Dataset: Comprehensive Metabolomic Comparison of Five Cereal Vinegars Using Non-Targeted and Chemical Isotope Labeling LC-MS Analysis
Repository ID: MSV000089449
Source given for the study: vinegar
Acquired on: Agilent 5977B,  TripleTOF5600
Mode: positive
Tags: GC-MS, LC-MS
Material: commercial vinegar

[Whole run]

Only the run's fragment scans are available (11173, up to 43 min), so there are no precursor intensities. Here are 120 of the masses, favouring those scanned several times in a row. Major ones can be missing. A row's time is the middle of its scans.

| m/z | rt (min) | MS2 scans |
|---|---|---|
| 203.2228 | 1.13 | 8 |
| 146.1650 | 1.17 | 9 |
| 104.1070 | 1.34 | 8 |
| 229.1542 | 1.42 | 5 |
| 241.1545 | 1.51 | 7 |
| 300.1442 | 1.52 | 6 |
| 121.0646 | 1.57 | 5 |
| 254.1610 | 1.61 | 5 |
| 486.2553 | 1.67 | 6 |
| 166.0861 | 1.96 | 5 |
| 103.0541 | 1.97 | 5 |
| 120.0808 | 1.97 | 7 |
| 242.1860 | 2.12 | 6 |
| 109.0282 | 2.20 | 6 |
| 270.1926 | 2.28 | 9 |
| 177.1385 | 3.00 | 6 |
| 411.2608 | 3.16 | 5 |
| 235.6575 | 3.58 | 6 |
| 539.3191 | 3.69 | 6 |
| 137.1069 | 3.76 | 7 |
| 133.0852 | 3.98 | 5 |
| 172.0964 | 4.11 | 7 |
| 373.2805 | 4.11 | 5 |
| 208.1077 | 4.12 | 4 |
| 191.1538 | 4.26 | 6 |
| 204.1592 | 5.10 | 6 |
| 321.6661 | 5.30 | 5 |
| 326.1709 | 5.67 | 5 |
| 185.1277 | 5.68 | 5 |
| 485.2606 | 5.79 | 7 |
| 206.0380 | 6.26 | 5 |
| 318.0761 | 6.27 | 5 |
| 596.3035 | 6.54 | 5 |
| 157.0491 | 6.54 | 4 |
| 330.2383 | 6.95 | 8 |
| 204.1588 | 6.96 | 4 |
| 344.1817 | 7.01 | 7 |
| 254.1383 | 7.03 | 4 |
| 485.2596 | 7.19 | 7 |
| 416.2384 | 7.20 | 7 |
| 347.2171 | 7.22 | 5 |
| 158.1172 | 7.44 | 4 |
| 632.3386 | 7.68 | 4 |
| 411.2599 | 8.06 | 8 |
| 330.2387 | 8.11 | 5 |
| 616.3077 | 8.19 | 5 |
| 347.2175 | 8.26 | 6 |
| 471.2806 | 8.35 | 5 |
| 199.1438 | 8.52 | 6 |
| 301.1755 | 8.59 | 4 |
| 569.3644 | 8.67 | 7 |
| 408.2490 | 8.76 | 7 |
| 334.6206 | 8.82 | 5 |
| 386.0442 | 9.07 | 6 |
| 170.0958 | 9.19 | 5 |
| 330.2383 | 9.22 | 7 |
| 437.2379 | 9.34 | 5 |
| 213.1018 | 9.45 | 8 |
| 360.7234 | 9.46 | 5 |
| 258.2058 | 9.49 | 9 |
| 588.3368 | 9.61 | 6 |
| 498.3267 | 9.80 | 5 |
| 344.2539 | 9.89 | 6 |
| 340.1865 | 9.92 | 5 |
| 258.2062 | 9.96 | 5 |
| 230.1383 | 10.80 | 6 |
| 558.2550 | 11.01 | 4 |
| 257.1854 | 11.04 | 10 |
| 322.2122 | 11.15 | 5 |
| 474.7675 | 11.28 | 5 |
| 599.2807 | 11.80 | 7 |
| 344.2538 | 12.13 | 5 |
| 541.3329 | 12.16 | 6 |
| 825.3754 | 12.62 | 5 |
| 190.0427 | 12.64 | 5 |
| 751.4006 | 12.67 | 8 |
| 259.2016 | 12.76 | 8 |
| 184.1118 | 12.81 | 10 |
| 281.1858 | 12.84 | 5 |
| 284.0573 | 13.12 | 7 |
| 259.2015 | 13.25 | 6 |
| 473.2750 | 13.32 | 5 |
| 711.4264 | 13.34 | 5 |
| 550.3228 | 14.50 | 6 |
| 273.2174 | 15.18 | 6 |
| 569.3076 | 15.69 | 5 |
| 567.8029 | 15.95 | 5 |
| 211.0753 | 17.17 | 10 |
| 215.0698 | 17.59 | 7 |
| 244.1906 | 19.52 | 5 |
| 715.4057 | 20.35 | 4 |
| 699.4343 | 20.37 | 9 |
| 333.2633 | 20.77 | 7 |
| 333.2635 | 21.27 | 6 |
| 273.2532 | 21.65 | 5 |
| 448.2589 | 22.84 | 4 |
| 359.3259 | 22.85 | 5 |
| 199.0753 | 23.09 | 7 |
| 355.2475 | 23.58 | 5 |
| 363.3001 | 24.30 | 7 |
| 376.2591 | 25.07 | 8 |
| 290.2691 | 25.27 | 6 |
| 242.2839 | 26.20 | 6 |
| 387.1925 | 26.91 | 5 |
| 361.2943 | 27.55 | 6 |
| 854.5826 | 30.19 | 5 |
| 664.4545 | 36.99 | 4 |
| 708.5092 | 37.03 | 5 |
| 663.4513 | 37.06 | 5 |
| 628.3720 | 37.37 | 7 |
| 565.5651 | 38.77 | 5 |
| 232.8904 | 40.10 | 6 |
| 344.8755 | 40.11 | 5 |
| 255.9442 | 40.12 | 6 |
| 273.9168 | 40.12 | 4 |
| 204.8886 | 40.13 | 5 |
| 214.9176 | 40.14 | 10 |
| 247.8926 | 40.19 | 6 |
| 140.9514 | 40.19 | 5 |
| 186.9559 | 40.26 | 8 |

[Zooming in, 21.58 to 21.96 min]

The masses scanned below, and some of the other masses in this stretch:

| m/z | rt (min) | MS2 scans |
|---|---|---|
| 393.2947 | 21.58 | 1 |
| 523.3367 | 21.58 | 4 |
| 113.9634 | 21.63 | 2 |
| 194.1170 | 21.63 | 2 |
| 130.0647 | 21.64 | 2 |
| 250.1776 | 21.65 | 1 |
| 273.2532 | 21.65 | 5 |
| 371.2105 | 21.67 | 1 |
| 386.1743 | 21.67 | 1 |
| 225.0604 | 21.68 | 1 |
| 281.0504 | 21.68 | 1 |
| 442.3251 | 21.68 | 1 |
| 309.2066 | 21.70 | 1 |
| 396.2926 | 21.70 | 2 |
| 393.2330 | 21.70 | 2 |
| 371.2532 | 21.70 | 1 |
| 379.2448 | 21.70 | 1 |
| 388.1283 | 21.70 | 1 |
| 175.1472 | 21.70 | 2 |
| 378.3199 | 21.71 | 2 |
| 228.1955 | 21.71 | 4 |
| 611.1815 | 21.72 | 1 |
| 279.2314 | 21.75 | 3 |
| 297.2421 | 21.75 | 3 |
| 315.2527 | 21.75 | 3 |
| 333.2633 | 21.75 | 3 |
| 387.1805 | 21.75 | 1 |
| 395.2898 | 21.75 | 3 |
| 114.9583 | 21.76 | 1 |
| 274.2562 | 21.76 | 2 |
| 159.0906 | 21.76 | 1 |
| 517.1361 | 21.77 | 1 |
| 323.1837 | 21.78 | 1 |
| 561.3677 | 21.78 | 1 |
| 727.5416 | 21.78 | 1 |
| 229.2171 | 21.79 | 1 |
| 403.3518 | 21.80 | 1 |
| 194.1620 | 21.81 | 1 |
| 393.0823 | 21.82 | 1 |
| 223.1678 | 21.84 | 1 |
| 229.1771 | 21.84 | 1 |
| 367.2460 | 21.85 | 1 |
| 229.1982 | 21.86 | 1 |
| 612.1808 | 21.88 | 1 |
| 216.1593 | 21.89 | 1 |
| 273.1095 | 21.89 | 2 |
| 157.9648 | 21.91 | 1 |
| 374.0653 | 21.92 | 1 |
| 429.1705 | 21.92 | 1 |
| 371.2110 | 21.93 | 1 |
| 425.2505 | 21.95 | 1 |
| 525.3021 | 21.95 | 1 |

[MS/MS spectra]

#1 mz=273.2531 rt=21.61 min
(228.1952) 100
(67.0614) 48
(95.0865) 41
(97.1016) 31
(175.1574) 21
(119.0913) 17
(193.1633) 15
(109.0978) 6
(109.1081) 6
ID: Losses from the precursor: C2H7N to 228.1952. By mass alone: 97.1016 C7H13+.

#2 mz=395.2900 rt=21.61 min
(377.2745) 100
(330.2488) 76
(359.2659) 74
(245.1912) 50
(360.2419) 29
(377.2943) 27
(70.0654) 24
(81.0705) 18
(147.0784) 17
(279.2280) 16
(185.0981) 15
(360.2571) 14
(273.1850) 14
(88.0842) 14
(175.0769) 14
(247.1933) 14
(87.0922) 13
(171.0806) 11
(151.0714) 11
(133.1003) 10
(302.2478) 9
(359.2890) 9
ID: Ion formula probably C22H39N2O4+. This spectrum alone may not be enough to confirm it.

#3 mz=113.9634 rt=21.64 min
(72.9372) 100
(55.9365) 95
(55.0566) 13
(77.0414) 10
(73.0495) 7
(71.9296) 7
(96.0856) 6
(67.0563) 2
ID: Likely inorganic or metal-containing ion. (p = 0.80)

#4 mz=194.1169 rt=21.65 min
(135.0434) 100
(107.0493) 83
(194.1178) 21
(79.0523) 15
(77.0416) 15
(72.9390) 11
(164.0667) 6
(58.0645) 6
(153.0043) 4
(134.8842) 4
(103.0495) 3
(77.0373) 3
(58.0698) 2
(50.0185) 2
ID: Ion formula probably C11H16NO2+. This spectrum alone may not be enough to confirm it. (p = 0.73).
Fragment ions:
- 58.0645 C3H8N+ (C8H8O2 lost)
- 107.0493 C7H7O+ (C4H9NO lost)
- 135.0434 C8H7O2+ (C3H9N lost)
- 194.1178 C11H16NO2+ precursor

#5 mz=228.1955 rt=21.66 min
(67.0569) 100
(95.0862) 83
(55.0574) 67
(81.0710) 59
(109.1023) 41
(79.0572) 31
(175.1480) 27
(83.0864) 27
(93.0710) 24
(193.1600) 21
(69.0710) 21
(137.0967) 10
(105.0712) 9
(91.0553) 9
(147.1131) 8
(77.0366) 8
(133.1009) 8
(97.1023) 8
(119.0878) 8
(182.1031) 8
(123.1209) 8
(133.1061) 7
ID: Composition C13H26NO2+; not identified further. (p = 1.00).
Fragment ions:
- 69.0710 C5H9+ (C8H17NO2 lost)
- 81.0710 C6H9+ (C7H17NO2 lost)
- 83.0864 C6H11+ (C7H15NO2 lost)
- 91.0553 C7H7+
- 93.0710 C7H9+
- 95.0862 C7H11+ (C6H15NO2 lost)
- 97.1023 C7H13+ (C6H13NO2 lost)
- 105.0712 C8H9+
- 109.1023 C8H13+ (C5H13NO2 lost)
- 133.1009 C10H13+
- 175.1480 C13H19+ (2 H2O + NH3 lost)
- 193.1600 C13H21O+ (H2O + NH3 lost)

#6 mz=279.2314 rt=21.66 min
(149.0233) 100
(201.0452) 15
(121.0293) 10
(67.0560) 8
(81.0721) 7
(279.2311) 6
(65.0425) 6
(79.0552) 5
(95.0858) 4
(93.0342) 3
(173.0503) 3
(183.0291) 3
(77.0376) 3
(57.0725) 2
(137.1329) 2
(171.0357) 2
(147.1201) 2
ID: Composition C18H31O2+; not identified further. Possibly formed in the source. Some main peaks are unassigned, so the spectrum may be mixed.

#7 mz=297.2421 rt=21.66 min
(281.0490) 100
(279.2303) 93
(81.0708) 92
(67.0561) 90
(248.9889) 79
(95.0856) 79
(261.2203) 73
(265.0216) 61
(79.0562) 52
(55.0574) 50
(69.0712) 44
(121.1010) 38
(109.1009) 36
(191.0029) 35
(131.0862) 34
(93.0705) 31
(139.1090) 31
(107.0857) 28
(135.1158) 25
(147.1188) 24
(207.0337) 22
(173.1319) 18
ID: Composition C18H33O3+; not identified further.

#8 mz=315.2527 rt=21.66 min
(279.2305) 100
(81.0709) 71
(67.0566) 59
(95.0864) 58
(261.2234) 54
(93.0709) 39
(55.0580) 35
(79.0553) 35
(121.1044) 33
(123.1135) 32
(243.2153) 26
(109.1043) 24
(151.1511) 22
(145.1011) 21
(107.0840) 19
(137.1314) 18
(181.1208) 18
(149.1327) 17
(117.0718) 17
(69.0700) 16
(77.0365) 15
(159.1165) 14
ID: C18H35O4+; most likely C18H34O4 as [M+H]+. No structure assigned. (p = 0.94). Likely class: Fatty Acyls.
Fragment ions:
- 69.0700 C5H9+
- 79.0553 C6H7+
- 81.0709 C6H9+
- 93.0709 C7H9+
- 95.0864 C7H11+
- 145.1011 C11H13+
- 149.1327 C11H17+
- 159.1165 C12H15+
- 261.2234 C18H29O+ (3 H2O lost)
- 279.2305 C18H31O2+ (2 H2O lost)

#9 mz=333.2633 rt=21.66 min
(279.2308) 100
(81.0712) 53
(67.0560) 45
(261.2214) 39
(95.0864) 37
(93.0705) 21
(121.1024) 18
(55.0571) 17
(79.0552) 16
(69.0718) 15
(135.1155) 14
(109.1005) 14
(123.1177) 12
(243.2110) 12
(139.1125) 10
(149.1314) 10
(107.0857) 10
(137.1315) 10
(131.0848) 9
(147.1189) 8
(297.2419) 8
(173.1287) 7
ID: Ion formula probably C18H37O5+. Another ion of the same compound would help confirm this. (p = 0.89).
Fragment ions:
- 79.0552 C6H7+
- 93.0705 C7H9+
- 95.0864 C7H11+
- 107.0857 C8H11+
- 109.1005 C8H13+
- 121.1024 C9H13+
- 123.1177 C9H15+
- 131.0848 C10H11+
- 137.1315 C10H17+
- 139.1125 C9H15O+
- 243.2110 C18H27+
- 261.2214 C18H29O+
- 279.2308 C18H31O2+ (3 H2O lost)
- 297.2419 C18H33O3+ (2 H2O lost)

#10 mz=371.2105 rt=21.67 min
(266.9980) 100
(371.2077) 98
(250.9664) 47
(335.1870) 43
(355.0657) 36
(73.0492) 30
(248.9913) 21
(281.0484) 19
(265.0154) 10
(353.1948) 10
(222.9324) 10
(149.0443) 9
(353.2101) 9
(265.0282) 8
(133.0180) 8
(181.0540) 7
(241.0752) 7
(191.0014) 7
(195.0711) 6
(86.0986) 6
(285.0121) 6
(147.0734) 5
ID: Likely siloxane background ion. (p = 0.95)

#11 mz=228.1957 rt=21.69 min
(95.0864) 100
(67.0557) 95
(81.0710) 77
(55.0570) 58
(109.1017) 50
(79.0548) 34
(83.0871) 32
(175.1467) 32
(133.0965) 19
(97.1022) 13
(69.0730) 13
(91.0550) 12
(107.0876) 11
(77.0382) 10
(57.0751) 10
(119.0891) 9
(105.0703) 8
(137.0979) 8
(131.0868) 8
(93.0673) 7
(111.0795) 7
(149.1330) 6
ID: Ion formula probably C13H26NO2+. This spectrum alone may not be enough to confirm it. (p = 0.78).
Fragment ions:
- 77.0382 C6H5+
- 79.0548 C6H7+
- 81.0710 C6H9+ (C7H17NO2 lost)
- 91.0550 C7H7+
- 95.0864 C7H11+ (C6H15NO2 lost)
- 97.1022 C7H13+ (C6H13NO2 lost)
- 105.0703 C8H9+
- 109.1017 C8H13+ (C5H13NO2 lost)
- 111.0795 C7H11O+ (C6H15NO lost)
- 149.1330 C11H17+

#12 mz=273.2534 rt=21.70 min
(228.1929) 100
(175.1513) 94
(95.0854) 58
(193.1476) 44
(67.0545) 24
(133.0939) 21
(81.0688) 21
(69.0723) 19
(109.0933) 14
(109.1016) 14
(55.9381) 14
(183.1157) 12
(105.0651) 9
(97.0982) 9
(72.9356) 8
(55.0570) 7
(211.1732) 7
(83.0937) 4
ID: By mass alone: 105.0651 C3H9N2O2+, 95.0854 C7H11+, 67.0545 C5H7+.

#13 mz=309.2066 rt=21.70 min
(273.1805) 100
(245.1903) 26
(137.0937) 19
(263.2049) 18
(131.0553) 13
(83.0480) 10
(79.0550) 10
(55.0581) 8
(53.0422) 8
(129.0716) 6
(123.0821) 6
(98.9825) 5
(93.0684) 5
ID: Losses from the precursor: CH2O2 + H2O to 245.1903. By mass alone: 79.0550 C6H7+.

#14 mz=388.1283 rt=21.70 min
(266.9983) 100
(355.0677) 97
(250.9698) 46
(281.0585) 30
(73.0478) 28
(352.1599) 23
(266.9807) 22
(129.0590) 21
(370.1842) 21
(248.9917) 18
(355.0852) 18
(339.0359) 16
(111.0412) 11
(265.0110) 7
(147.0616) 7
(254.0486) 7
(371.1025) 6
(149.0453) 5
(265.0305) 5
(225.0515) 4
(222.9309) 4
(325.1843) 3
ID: Likely siloxane background ion. (p = 0.95)

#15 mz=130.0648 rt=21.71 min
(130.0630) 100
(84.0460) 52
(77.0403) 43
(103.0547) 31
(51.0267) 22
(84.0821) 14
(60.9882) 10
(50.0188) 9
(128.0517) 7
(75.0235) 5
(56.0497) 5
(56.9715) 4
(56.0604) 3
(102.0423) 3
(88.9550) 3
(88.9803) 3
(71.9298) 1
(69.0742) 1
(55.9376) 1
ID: Losses from the precursor: HCN to 103.0547. By mass alone: 103.0547 C8H7+, 56.0497 C3H6N+.

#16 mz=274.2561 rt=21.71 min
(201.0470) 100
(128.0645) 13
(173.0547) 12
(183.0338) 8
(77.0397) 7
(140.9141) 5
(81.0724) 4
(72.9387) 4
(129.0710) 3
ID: By mass alone: 77.0397 C6H5+.

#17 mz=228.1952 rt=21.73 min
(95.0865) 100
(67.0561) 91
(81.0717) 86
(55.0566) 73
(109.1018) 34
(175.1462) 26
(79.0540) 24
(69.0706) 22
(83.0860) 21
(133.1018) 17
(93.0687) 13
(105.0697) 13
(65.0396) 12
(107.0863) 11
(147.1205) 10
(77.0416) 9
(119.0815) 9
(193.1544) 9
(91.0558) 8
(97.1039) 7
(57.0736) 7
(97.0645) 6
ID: Ion formula probably C13H26NO2+. This spectrum alone may not be enough to confirm it. Some main peaks are unassigned, so the spectrum may be mixed.

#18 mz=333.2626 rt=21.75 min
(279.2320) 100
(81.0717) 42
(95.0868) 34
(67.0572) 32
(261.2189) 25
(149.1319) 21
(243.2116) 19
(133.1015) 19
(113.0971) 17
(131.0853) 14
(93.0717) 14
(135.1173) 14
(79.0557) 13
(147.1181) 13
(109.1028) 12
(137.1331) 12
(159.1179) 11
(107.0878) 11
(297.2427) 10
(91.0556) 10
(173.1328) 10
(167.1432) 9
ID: C18H37O5+; most likely C18H36O5 as [M+H]+. No structure assigned. (p = 0.98).
Candidates for C18H36O5 [M+H]+, with the chance of each:
- 0.05 CCCCCC(O)C(O)CC(O)CCCCCCCCC(=O)O (in silico)
- 0.04 9,10,13-trihydroxystearic acid, CCCCCC(O)CCC(O)C(O)CCCCCCCC(=O)O
- 0.03 9,12,13-trihydroxyoctadecanoic acid, CCCCCC(O)C(O)CCC(O)CCCCCCCC(=O)O (in silico)
- 0.88 other
Fragment ions:
- 95.0868 C7H11+
- 113.0971 C7H13O+
- 131.0853 C10H11+
- 133.1015 C10H13+
- 135.1173 C10H15+
- 137.1331 C10H17+
- 147.1181 C11H15+
- 149.1319 C11H17+
- 159.1179 C12H15+
- 167.1432 C11H19O+
- 173.1328 C13H17+
- 243.2116 C18H27+
- 279.2320 C18H31O2+ (3 H2O lost)
- 297.2427 C18H33O3+ (2 H2O lost)

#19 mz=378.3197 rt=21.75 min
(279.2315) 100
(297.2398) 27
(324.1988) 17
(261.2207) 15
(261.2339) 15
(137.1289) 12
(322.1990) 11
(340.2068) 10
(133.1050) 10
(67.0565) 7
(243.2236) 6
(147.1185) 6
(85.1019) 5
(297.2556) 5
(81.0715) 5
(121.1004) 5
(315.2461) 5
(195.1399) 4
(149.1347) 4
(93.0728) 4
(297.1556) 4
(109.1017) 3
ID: By mass alone: 85.1019 C6H13+. Tentative formulas, best first: C20H44NO5+ 0.08.

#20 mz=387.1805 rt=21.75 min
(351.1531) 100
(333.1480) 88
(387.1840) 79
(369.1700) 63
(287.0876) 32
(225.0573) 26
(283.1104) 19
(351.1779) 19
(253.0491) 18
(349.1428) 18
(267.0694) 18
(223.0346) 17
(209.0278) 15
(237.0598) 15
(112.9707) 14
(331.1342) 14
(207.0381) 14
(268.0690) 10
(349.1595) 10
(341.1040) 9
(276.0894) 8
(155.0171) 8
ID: C22H27O6+; most likely C22H26O6 as [M+H]+. No structure assigned.

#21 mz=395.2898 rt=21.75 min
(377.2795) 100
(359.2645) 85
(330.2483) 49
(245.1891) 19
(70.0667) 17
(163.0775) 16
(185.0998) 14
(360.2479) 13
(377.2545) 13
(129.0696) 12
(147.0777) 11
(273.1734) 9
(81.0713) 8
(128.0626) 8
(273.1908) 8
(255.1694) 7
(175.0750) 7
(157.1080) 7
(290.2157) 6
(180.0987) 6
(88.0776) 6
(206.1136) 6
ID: Losses from the precursor: H2O to 377.2795. By mass alone: 157.1080 C6H13N4O+, 129.0696 C10H9+.

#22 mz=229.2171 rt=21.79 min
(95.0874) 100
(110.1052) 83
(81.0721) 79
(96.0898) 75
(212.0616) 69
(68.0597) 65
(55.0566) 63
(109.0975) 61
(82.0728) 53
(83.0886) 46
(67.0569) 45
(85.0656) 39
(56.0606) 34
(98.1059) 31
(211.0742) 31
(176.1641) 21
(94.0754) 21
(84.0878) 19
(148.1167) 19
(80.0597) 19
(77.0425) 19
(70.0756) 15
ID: By mass alone: 85.0656 C5H9O+.

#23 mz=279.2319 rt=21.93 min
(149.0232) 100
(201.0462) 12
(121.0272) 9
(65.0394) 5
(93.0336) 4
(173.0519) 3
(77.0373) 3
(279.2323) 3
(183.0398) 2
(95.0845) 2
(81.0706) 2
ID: Ion formula probably C18H31O2+. Another ion of the same compound would help confirm this. Some main peaks are unassigned, so the spectrum may be mixed.

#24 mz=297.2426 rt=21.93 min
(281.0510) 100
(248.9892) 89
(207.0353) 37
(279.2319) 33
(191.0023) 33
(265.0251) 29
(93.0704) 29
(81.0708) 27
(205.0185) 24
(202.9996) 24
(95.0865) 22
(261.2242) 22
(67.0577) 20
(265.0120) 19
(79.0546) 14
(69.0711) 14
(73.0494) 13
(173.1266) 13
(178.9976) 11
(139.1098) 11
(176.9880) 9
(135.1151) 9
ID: Ion formula probably C18H33O3+. Some main peaks are unassigned, so the spectrum may be mixed.

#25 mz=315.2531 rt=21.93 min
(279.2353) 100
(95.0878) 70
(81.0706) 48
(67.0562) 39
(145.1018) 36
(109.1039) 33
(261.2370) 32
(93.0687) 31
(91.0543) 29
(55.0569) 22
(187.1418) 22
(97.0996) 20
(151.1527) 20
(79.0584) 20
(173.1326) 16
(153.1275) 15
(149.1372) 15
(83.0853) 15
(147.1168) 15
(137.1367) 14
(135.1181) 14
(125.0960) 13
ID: C18H35O4+; most likely C18H34O4 as [M+H]+. No structure assigned.

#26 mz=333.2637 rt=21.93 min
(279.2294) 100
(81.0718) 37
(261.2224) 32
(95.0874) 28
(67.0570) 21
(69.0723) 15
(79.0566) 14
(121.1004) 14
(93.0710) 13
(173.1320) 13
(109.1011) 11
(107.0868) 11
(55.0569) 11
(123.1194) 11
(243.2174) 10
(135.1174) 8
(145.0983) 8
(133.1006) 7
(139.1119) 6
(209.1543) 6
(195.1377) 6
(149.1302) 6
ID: Ion formula probably C18H37O5+. This scan alone may not settle the call.

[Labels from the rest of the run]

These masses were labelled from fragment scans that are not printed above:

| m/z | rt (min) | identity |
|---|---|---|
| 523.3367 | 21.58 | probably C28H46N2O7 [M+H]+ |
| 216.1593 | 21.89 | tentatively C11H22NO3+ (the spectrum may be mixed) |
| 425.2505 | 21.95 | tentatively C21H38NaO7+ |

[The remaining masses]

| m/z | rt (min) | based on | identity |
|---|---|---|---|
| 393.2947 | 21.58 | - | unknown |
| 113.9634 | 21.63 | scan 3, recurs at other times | probably an inorganic or metal-containing ion (perhaps background, or a peak's tail) |
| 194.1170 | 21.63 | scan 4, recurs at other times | tentatively C11H16NO2+ (perhaps background, or a peak's tail) |
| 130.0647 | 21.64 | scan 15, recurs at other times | unknown (perhaps background, or a peak's tail) |
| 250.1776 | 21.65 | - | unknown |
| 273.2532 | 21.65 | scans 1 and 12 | unknown |
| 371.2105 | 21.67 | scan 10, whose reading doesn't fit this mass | unknown |
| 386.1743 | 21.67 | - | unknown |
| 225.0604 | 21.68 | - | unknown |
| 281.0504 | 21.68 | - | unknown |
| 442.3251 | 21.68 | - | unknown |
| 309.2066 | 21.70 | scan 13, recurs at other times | unknown (perhaps background, or a peak's tail) |
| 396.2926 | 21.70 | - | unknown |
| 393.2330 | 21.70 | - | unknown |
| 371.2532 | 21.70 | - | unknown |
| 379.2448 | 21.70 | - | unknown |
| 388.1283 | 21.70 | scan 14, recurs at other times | probably a siloxane background ion (perhaps background, or a peak's tail) |
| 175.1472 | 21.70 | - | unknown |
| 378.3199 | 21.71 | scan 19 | unknown |
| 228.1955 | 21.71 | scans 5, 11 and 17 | C13H26NO2+ |
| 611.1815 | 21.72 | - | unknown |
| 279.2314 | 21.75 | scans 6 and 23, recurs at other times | probably C18H31O2+ (the spectrum may be mixed) (perhaps background, or a peak's tail) |
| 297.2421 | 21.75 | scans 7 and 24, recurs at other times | probably C18H33O3+ (perhaps background, or a peak's tail) |
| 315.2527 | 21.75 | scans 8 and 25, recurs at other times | probably C18H34O4 [M+H]+ (perhaps background, or a peak's tail) |
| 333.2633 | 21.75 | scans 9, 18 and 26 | probably C18H36O5 [M+H]+ |
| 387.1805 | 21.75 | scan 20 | probably C22H26O6 [M+H]+ |
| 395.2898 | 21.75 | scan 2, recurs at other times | tentatively C22H39N2O4+ (perhaps background, or a peak's tail) |
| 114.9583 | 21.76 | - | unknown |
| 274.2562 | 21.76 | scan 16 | unknown |
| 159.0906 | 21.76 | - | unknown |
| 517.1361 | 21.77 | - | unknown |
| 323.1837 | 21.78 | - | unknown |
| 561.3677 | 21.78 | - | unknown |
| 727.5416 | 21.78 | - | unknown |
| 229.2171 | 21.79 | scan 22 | unknown |
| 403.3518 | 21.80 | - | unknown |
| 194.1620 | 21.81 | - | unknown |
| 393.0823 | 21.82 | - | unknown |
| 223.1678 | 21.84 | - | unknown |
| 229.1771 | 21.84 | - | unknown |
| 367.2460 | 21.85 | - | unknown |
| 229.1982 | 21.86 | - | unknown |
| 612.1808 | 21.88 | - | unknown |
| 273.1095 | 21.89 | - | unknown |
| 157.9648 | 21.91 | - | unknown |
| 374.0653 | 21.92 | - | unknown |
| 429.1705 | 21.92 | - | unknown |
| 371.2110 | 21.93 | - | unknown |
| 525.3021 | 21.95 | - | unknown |